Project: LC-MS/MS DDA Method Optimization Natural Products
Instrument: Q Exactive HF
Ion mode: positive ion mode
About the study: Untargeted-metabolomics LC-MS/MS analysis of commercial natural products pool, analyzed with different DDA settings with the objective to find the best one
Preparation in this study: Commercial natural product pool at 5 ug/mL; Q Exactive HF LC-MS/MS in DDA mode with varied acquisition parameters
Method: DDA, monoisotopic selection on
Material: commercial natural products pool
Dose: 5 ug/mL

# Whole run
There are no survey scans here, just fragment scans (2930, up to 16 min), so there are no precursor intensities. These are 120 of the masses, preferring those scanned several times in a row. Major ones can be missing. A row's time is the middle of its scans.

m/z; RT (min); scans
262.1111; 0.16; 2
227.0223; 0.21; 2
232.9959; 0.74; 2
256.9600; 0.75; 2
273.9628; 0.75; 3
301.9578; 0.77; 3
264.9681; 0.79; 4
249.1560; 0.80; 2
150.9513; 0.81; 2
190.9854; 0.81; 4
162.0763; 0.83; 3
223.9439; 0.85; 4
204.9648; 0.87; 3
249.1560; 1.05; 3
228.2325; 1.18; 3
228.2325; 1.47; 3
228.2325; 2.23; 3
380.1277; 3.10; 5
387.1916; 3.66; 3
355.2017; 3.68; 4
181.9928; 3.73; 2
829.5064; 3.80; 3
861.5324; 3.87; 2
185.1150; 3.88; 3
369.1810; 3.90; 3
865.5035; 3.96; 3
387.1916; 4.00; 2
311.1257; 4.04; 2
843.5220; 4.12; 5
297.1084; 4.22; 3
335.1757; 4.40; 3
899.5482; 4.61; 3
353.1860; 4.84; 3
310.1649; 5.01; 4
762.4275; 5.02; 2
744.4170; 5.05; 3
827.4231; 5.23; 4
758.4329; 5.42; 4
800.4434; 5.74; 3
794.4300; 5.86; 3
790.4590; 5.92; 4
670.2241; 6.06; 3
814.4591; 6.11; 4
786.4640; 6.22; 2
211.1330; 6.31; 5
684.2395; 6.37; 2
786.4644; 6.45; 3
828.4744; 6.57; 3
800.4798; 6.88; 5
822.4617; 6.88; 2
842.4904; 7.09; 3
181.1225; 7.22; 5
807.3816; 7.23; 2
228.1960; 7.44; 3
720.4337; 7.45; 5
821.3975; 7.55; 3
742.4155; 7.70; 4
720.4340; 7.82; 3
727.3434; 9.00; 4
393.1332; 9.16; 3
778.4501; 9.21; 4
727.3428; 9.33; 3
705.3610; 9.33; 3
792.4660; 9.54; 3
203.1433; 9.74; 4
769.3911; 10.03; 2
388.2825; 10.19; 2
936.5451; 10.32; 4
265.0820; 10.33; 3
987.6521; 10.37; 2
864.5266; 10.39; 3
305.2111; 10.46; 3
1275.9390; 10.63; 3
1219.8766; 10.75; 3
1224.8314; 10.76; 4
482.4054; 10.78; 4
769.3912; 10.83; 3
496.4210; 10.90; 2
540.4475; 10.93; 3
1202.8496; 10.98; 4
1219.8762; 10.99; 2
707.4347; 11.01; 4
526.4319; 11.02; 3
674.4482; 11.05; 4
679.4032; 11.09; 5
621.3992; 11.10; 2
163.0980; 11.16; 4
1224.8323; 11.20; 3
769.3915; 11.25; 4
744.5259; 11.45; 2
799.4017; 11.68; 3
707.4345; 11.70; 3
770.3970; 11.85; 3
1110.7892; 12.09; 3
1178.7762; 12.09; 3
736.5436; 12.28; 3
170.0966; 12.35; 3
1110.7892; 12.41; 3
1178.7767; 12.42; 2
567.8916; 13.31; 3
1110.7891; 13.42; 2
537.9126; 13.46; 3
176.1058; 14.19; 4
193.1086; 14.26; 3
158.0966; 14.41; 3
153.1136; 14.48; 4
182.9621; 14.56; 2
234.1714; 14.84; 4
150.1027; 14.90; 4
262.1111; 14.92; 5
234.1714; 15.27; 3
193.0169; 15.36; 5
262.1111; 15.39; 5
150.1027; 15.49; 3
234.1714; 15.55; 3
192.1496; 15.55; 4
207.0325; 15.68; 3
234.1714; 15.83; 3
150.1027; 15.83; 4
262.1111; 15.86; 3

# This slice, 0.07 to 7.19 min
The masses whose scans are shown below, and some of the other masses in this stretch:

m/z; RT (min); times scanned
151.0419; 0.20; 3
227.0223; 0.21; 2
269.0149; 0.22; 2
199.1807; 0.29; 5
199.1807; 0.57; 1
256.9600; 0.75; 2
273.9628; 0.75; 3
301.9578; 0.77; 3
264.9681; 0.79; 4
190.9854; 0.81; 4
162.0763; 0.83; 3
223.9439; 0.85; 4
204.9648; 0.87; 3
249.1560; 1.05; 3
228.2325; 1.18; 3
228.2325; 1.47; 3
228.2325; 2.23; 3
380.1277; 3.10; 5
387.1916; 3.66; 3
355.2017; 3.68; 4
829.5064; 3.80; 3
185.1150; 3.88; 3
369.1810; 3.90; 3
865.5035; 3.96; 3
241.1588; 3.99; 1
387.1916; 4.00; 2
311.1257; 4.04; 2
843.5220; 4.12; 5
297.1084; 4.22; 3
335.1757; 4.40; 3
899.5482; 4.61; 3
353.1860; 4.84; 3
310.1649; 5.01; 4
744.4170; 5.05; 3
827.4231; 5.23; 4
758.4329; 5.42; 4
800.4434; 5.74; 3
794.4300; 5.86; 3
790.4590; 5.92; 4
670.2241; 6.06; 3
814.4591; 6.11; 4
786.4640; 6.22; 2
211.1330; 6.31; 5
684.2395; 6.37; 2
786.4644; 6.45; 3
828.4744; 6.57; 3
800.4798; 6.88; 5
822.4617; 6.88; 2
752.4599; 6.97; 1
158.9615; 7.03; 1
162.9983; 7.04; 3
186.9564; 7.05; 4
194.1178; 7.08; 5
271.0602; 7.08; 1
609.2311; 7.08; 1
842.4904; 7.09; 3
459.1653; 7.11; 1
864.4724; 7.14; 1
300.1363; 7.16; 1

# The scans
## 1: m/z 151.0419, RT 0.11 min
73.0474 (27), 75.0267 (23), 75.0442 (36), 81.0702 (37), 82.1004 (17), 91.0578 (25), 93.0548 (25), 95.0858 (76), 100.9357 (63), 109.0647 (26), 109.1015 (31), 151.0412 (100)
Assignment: Fragments with one fitting formula: 93.0548 C3H9O3+, 75.0442 C3H7O2+.

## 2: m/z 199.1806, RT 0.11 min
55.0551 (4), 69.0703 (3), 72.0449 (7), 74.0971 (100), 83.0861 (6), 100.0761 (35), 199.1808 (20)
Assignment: Likely formula C11H22N2O ([M+H]+, ion C11H23N2O+).
Possible structures for C11H22N2O [M+H]+ (probability): 3-cyclohexyl-1,1-diethylurea, CCN(CC)C(=O)NC1CCCCC1: 0.20 | something else: 0.80
Annotated peaks: 72.0449 C3H6NO+ | 74.0971 C4H12N+ | 83.0861 C6H11+ | 100.0761 C5H10NO+ (C6H13N lost) | 199.1808 precursor

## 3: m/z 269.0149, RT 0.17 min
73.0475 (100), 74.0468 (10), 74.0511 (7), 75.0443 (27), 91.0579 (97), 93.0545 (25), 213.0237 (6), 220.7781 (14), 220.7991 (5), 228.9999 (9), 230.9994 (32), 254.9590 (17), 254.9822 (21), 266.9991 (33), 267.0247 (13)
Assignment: Fragments with one fitting formula: 93.0545 C3H9O3+.

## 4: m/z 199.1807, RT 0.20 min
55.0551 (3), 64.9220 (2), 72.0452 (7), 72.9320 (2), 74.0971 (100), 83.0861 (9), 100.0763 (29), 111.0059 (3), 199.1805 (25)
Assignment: Likely formula C11H22N2O ([M+H]+, ion C11H23N2O+). Likely class: Organic carbonic acids and derivatives.
Possible structures for C11H22N2O [M+H]+ (probability): 3-cyclohexyl-1,1-diethylurea, CCN(CC)C(=O)NC1CCCCC1: 0.20 | something else: 0.80
Annotated peaks: 72.0452 C3H6NO+ | 74.0971 C4H12N+ | 83.0861 C6H11+ | 100.0763 C5H10NO+ (C6H13N lost) | 199.1805 precursor

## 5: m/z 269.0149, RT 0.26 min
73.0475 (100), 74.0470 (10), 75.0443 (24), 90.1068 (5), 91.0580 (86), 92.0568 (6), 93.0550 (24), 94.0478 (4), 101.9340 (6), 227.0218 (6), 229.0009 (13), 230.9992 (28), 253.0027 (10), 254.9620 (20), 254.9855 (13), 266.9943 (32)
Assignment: No confident match or formula.

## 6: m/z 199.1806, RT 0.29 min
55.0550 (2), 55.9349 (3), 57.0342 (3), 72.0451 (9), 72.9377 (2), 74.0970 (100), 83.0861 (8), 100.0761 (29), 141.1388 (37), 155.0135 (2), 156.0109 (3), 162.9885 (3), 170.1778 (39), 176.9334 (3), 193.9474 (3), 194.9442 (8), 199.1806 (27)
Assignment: Likely formula C11H22N2O ([M+H]+, ion C11H23N2O+).
Possible structures for C11H22N2O [M+H]+ (probability): 3-cyclohexyl-1,1-diethylurea, CCN(CC)C(=O)NC1CCCCC1: 0.33 | something else: 0.67
Annotated peaks: 72.0451 C3H6NO+ | 74.0970 C4H12N+ | 83.0861 C6H11+ | 100.0761 C5H10NO+ (C6H13N lost) | 141.1388 C8H17N2+ (C3H6O lost) | 199.1806 precursor

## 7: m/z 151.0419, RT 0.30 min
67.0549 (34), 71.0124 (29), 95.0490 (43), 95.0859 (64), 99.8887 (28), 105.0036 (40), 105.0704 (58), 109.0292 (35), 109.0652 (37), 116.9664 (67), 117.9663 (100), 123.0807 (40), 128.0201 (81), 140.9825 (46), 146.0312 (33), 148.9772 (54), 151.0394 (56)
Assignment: Ion formula probably C8H7O3+. Much of the strong signal is not assigned to this ion.

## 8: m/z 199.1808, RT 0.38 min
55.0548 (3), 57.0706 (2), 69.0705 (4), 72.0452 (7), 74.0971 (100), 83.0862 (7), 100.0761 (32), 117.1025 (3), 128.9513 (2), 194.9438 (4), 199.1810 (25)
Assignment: Likely formula C11H22N2O ([M+H]+, ion C11H23N2O+).
Possible structures for C11H22N2O [M+H]+ (probability): 3-cyclohexyl-1,1-diethylurea, CCN(CC)C(=O)NC1CCCCC1: 0.20 | something else: 0.80
Annotated peaks: 72.0452 C3H6NO+ | 74.0971 C4H12N+ | 83.0862 C6H11+ | 100.0761 C5H10NO+ (C6H13N lost) | 199.1810 precursor

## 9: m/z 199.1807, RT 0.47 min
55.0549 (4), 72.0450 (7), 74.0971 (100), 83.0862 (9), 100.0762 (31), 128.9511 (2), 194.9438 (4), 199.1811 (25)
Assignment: Likely formula C11H22N2O ([M+H]+, ion C11H23N2O+).
Possible structures for C11H22N2O [M+H]+ (probability): 3-cyclohexyl-1,1-diethylurea, CCN(CC)C(=O)NC1CCCCC1: 0.20 | something else: 0.80
Annotated peaks: 72.0450 C3H6NO+ | 74.0971 C4H12N+ | 83.0862 C6H11+ | 100.0762 C5H10NO+ (C6H13N lost) | 199.1811 precursor

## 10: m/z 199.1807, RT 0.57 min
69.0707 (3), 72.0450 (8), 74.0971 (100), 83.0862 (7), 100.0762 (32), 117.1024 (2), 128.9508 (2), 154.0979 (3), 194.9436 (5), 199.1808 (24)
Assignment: Likely formula C11H22N2O ([M+H]+, ion C11H23N2O+).
Possible structures for C11H22N2O [M+H]+ (probability): 3-cyclohexyl-1,1-diethylurea, CCN(CC)C(=O)NC1CCCCC1: 0.20 | something else: 0.80
Annotated peaks: 72.0450 C3H6NO+ | 74.0971 C4H12N+ | 83.0862 C6H11+ | 100.0762 C5H10NO+ (C6H13N lost) | 199.1808 precursor

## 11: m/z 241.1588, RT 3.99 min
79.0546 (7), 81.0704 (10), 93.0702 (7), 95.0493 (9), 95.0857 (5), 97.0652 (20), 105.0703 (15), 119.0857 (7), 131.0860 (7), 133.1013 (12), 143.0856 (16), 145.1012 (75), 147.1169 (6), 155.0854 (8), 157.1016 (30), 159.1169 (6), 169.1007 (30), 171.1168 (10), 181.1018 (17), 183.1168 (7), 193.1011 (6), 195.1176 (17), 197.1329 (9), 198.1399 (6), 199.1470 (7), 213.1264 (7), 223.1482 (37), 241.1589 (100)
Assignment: Composition C17H21O+; not identified further.
Annotated peaks: 79.0546 C6H7+ | 81.0704 C6H9+ | 93.0702 C7H9+ | 95.0493 C6H7O+ | 95.0857 C7H11+ | 97.0652 C6H9O+ | 105.0703 C8H9+ | 119.0857 C9H11+ | 131.0860 C10H11+ | 133.1013 C10H13+ | 143.0856 C11H11+ (C6H10O lost) | 145.1012 C11H13+ (C6H8O lost) | 147.1169 C11H15+ (C6H6O lost) | 155.0854 C12H11+ (C5H10O lost) | 157.1016 C12H13+ (C5H8O lost) | 159.1169 C12H15+ (C5H6O lost) | 169.1007 C13H13+ (C4H8O lost) | 171.1168 C13H15+ (C4H6O lost) | 181.1018 C14H13+ (C3H8O lost) | 183.1168 C14H15+ (C3H6O lost) | 193.1011 C15H13+ | 195.1176 C15H15+ (C2H6O lost) | 197.1329 C15H17+ (C2H4O lost) | 223.1482 C17H19+ (H2O lost) | 241.1589 precursor

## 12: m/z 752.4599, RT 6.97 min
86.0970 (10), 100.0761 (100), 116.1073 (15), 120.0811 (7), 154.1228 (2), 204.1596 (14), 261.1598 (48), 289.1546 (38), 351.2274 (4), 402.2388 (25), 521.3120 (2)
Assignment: Tentatively CC(C)CC(NC(=O)C(Cc1ccccc1)NC(=O)C(CC(C)(C)C)NC(=O)C(CCc1ccccc1)NC(=O)CN1CCOCC1)C(=O)C(C)(O)CO or a related isomer (C41H61N5O8, [M+H]+).
Annotated peaks: 86.0970 C5H12N+ | 100.0761 C5H10NO+ | 116.1073 C6H14NO+ | 120.0811 C8H10N+ | 204.1596 C10H22NO3+ | 261.1598 C15H21N2O2+ | 289.1546 C16H21N2O3+ | 402.2388 C22H32N3O4+

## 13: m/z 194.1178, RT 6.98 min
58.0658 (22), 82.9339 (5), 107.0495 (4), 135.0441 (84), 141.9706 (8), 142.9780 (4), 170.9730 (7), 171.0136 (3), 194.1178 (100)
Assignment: Tentatively (4-carboxyphenyl)methyl-trimethylazanium, C[N+](C)(C)Cc1ccc(C(=O)O)cc1 (C11H16NO2, [M]+).
Possible structures for C11H16NO2 [M]+ (probability): (4-carboxyphenyl)methyl-trimethylazanium, C[N+](C)(C)Cc1ccc(C(=O)O)cc1: 0.56 | (3-carboxyphenyl)methyl-trimethylazanium, C[N+](C)(C)Cc1cccc(C(=O)O)c1: 0.06 | something else: 0.38
Annotated peaks: 58.0658 C3H8N+ | 107.0495 C7H7O+ (C4H9NO lost) | 135.0441 C8H7O2+ (C3H9N lost) | 194.1178 precursor

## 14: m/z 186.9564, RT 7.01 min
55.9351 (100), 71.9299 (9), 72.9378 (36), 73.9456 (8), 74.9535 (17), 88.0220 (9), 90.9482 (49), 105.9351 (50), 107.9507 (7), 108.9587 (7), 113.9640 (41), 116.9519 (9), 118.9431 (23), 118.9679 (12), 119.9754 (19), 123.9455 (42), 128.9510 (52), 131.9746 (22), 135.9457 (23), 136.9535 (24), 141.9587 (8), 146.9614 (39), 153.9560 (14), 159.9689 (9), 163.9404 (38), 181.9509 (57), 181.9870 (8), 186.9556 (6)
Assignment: Likely inorganic or metal-containing ion.

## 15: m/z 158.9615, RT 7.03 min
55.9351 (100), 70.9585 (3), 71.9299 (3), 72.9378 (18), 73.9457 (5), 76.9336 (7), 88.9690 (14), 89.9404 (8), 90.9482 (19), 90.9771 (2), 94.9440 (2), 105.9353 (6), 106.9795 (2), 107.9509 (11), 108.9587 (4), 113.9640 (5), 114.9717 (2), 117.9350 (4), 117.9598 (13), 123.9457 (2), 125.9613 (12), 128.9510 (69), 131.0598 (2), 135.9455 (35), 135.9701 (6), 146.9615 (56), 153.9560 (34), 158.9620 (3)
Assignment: Likely salt cluster ion.

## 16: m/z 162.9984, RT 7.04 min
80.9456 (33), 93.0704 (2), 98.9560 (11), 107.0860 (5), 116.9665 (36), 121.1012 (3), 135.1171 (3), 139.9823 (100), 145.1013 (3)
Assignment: Likely inorganic or metal-containing ion.

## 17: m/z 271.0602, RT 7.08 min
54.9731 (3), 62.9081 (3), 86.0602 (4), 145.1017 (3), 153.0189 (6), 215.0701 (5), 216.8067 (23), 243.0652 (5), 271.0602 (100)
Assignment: Composition C15H11O5+; not identified further.

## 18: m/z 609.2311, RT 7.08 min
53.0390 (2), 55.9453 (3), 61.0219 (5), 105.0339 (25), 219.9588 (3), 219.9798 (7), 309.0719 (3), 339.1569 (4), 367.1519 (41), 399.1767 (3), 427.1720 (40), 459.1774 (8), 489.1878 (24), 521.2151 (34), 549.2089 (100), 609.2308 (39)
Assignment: Tentatively Baccatin III, CC(=O)OC1C(=O)C2(C)C(O)CC3OCC3(OC(C)=O)C2C(OC(=O)c2ccccc2)C2(O)CC(O)C(C)=C1C2(C)C (C31H38O11, [M+Na]+).
Possible structures for C31H38O11 [M+Na]+ (probability): Baccatin III, CC(=O)OC1C(=O)C2(C)C(O)CC3OCC3(OC(C)=O)C2C(OC(=O)c2ccccc2)C2(O)CC(O)C(C)=C1C2(C)C: 0.61 | CC(=O)OC1CC2(O)C(OC(=O)c3ccccc3)C3C4(OC(C)=O)COC4CC(O)C3(C)C(=O)C(O)C(=C1C)C2(C)C: 0.12 | CC(=O)OC12COC1CC(O)C1(C)C(=O)C(O)C3=C(C)C(O)CC(OC(C)=O)(C(OC(=O)c4ccccc4)C21)C3(C)C: 0.07 | something else: 0.20
Annotated peaks: 105.0339 C7H5O+ | 339.1569 C19H24NaO4+ | 367.1519 C20H24NaO5+ | 459.1774 C26H28NaO6+ | 489.1878 C27H30NaO7+ | 521.2151 C28H34NaO8+ (C3H4O3 lost) | 549.2089 C29H34NaO9+ (C2H4O2 lost) | 609.2308 precursor

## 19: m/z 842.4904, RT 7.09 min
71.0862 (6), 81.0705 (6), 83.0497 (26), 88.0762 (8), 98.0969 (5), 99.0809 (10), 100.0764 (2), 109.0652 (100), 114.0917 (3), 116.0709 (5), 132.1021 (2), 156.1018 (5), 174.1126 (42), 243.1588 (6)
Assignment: Tentatively CCCCCC(=O)OC1C(C)OC(OC2C(C)OC(OC3C(CC=O)CC(C)C(O)C=CC=CCC(C)OC(=O)CC(OC(C)=O)C3OC)C(O)C2N(C)C)CC1(C)O or a related isomer (C43H71NO15, [M+H]+).
Possible structures for C43H71NO15 [M+H]+ (probability): CCCCCC(=O)OC1C(C)OC(OC2C(C)OC(OC3C(CC=O)CC(C)C(O)C=CC=CCC(C)OC(=O)CC(OC(C)=O)C3OC)C(O)C2N(C)C)CC1(C)O: 0.16 | COC1C(OC(C)=O)CC(=O)OC(C)CC=CC=CC(O)C(C)CC(CC=O)C1OC1OC(C)C(OC2CC(C)(O)C(OC(=O)CCC(C)C)C(C)O2)C(N(C)C)C1O: 0.10 | CCC(=O)OC1CC(=O)OC(C)CC=CC=CC(O)C(C)CC(CC=O)C(OC2OC(C)C(OC3CC(C)(O)C(OC(=O)CC(C)C)C(C)O3)C(N(C)C)C2O)C1OC: 0.03 | something else: 0.71
Annotated peaks: 71.0862 C5H11+ | 81.0705 C6H9+ | 83.0497 C5H7O+ | 88.0762 C4H10NO+ | 98.0969 C6H12N+ | 99.0809 C6H11O+ | 109.0652 C7H9O+ | 116.0709 C5H10NO2+ | 156.1018 C8H14NO2+ | 174.1126 C8H16NO3+ | 243.1588 C13H23O4+

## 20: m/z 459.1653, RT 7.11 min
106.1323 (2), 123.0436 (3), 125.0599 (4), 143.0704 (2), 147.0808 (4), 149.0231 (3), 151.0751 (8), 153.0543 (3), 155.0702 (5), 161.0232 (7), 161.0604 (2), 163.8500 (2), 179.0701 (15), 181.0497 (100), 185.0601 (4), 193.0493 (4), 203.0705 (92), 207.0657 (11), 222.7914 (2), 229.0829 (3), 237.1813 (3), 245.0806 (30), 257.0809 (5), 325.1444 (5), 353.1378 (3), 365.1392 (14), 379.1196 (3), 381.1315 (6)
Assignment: Ion formula probably C24H27O9+.
Annotated peaks: 125.0599 C7H9O2+ | 151.0751 C9H11O2+ | 155.0702 C8H11O3+ | 161.0232 C9H5O3+ | 179.0701 C10H11O3+ | 181.0497 C9H9O4+ | 185.0601 C12H9O2+ | 193.0493 C10H9O4+ | 203.0705 C12H11O3+ | 207.0657 C11H11O4+ | 245.0806 C14H13O4+ | 257.0809 C15H13O4+ | 325.1444 C20H21O4+ | 365.1392 C22H21O5+ (C2H6O4 lost)

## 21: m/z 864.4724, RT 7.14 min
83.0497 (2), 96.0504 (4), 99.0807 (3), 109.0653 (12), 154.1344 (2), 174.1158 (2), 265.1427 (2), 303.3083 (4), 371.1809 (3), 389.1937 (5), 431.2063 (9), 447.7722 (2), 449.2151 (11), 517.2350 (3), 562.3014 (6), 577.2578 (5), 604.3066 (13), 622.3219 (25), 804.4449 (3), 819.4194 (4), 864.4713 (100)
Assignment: Elutes with scan 19, and the two masses fit one molecule, C43H71NO15, as [M+H]+ there and [M+Na]+ here. So this ion is probably C43H71NNaO15+.
Possible structures for C43H71NO15 [M+Na]+ (probability): COC1C(OC(C)=O)CC(=O)OC(C)CC=CC=CC(O)C(C)CC(CC=O)C1OC1OC(C)C(OC2CC(C)(O)C(OC(=O)CCC(C)C)C(C)O2)C(N(C)C)C1O: 0.14 | CCCCCC(=O)OC1C(C)OC(OC2C(C)OC(OC3C(CC=O)CC(C)C(O)C=CC=CCC(C)OC(=O)CC(OC(C)=O)C3OC)C(O)C2N(C)C)CC1(C)O: 0.13 | COC1C(OC(C)=O)CC(=O)OC(C)CC=CC=CC(O)C(C)CC(CC=O)C1OC1OC(C)C(OC2CC(C)(OC)C(OC(=O)CC(C)C)C(C)O2)C(N(C)C)C1O: 0.10 | something else: 0.63
Annotated peaks: 83.0497 C5H7O+ | 99.0807 C6H11O+ | 109.0653 C7H9O+ | 371.1809 C29H23+ | 389.1937 C20H30NaO6+ | 431.2063 C24H31O7+ | 449.2151 C22H34NaO8+ | 864.4713 precursor

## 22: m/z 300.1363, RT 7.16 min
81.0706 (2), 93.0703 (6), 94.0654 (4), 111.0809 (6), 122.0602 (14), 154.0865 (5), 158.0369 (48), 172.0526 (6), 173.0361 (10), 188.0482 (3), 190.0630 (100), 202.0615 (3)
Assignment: Ranked ion formulas (unconfirmed): C14H23NO4P+, score 0.50. Assuming C14H23NO4P+: fragment formulas: 190.0630 C7H13NO3P+, 173.0361 C7H10O3P+, 122.0602 C7H8NO+, 111.0809 C7H11O+, 93.0703 C7H9+.

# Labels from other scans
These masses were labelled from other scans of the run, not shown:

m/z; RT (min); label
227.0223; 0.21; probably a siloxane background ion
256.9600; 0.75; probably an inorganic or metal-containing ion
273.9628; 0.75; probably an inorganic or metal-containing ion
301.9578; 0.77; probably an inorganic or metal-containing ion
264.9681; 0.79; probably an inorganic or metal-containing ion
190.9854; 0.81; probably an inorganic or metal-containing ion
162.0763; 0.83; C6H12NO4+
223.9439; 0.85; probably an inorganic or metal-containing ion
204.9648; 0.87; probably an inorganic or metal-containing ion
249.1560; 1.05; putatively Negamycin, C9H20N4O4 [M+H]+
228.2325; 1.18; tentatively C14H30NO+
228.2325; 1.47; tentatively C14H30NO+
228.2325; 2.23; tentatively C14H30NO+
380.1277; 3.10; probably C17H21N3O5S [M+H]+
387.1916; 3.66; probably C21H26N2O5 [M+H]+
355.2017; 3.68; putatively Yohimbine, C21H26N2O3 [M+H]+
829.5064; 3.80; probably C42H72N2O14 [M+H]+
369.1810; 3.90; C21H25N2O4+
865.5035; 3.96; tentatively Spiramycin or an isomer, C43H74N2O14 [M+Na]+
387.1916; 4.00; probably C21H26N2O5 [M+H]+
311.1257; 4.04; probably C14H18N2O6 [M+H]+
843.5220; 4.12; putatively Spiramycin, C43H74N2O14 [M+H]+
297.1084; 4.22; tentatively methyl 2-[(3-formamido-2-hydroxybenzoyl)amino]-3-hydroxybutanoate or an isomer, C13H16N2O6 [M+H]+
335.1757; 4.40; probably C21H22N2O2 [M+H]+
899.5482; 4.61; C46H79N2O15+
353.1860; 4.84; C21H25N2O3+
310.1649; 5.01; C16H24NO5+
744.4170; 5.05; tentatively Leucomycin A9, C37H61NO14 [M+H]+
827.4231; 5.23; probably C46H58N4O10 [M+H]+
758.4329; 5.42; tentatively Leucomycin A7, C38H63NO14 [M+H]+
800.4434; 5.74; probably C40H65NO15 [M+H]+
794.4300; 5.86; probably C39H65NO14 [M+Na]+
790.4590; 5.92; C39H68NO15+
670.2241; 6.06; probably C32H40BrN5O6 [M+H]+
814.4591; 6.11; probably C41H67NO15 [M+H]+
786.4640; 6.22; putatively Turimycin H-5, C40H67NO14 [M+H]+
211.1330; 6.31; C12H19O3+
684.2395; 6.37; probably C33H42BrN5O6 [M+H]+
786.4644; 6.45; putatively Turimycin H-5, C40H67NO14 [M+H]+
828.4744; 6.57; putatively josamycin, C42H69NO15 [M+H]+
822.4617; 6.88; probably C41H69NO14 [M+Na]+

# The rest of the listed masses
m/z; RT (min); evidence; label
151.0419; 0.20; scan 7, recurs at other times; tentatively C8H7O3+ (the spectrum may be mixed) (perhaps background, or a peak's tail)
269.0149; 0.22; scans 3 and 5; unlabelled
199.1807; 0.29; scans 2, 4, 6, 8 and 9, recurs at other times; probably C11H22N2O [M+H]+ (perhaps background, or a peak's tail)
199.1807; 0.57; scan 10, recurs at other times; probably C11H22N2O [M+H]+ (perhaps background, or a peak's tail)
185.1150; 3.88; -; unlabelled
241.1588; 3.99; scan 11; C17H21O+
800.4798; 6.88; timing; probably [M+H]+ of the molecule that gives 822.4617 (C41H69NO14)
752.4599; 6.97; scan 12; tentatively CC(C)CC(NC(=O)C(Cc1ccccc1)NC(=O)C(CC(C)(C)C)NC(=O)C(CCc1ccccc1)NC(=O)CN1CCOCC1)C(=O)C(C)(O)CO or an isomer, C41H61N5O8 [M+H]+
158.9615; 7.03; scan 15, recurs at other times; probably a salt cluster ion (perhaps background, or a peak's tail)
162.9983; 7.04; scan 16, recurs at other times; probably an inorganic or metal-containing ion (perhaps background, or a peak's tail)
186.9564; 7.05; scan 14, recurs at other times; probably an inorganic or metal-containing ion (perhaps background, or a peak's tail)
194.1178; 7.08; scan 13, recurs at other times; tentatively (4-carboxyphenyl)methyl-trimethylazanium, C11H16NO2 [M]+, usually a lab contaminant (perhaps background, or a peak's tail)
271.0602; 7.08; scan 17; probably C15H11O5+
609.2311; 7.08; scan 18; tentatively Baccatin III, C31H38O11 [M+Na]+
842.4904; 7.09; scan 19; tentatively CCCCCC(=O)OC1C(C)OC(OC2C(C)OC(OC3C(CC=O)CC(C)C(O)C=CC=CCC(C)OC(=O)CC(OC(C)=O)C3OC)C(O)C2N(C)C)CC1(C)O or an isomer, C43H71NO15 [M+H]+
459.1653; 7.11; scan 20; tentatively C24H27O9+
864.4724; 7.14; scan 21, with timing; probably [M+Na]+ of the molecule that gives 842.4904 (C43H71NO15)
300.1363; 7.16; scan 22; unlabelled

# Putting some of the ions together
- At 6.88 min, 2 masses probably come from one molecule, C41H69NO14: 822.4617 [M+Na]+ and 800.4798 [M+H]+.
- At 7.09 min, 2 masses probably come from one molecule, tentatively CCCCCC(=O)OC1C(C)OC(OC2C(C)OC(OC3C(CC=O)CC(C)C(O)C=CC=CCC(C)OC(=O)CC(OC(C)=O)C3OC)C(O)C2N(C)C)CC1(C)O or an isomer (C43H71NO15): 842.4904 [M+H]+ and 864.4724 [M+Na]+.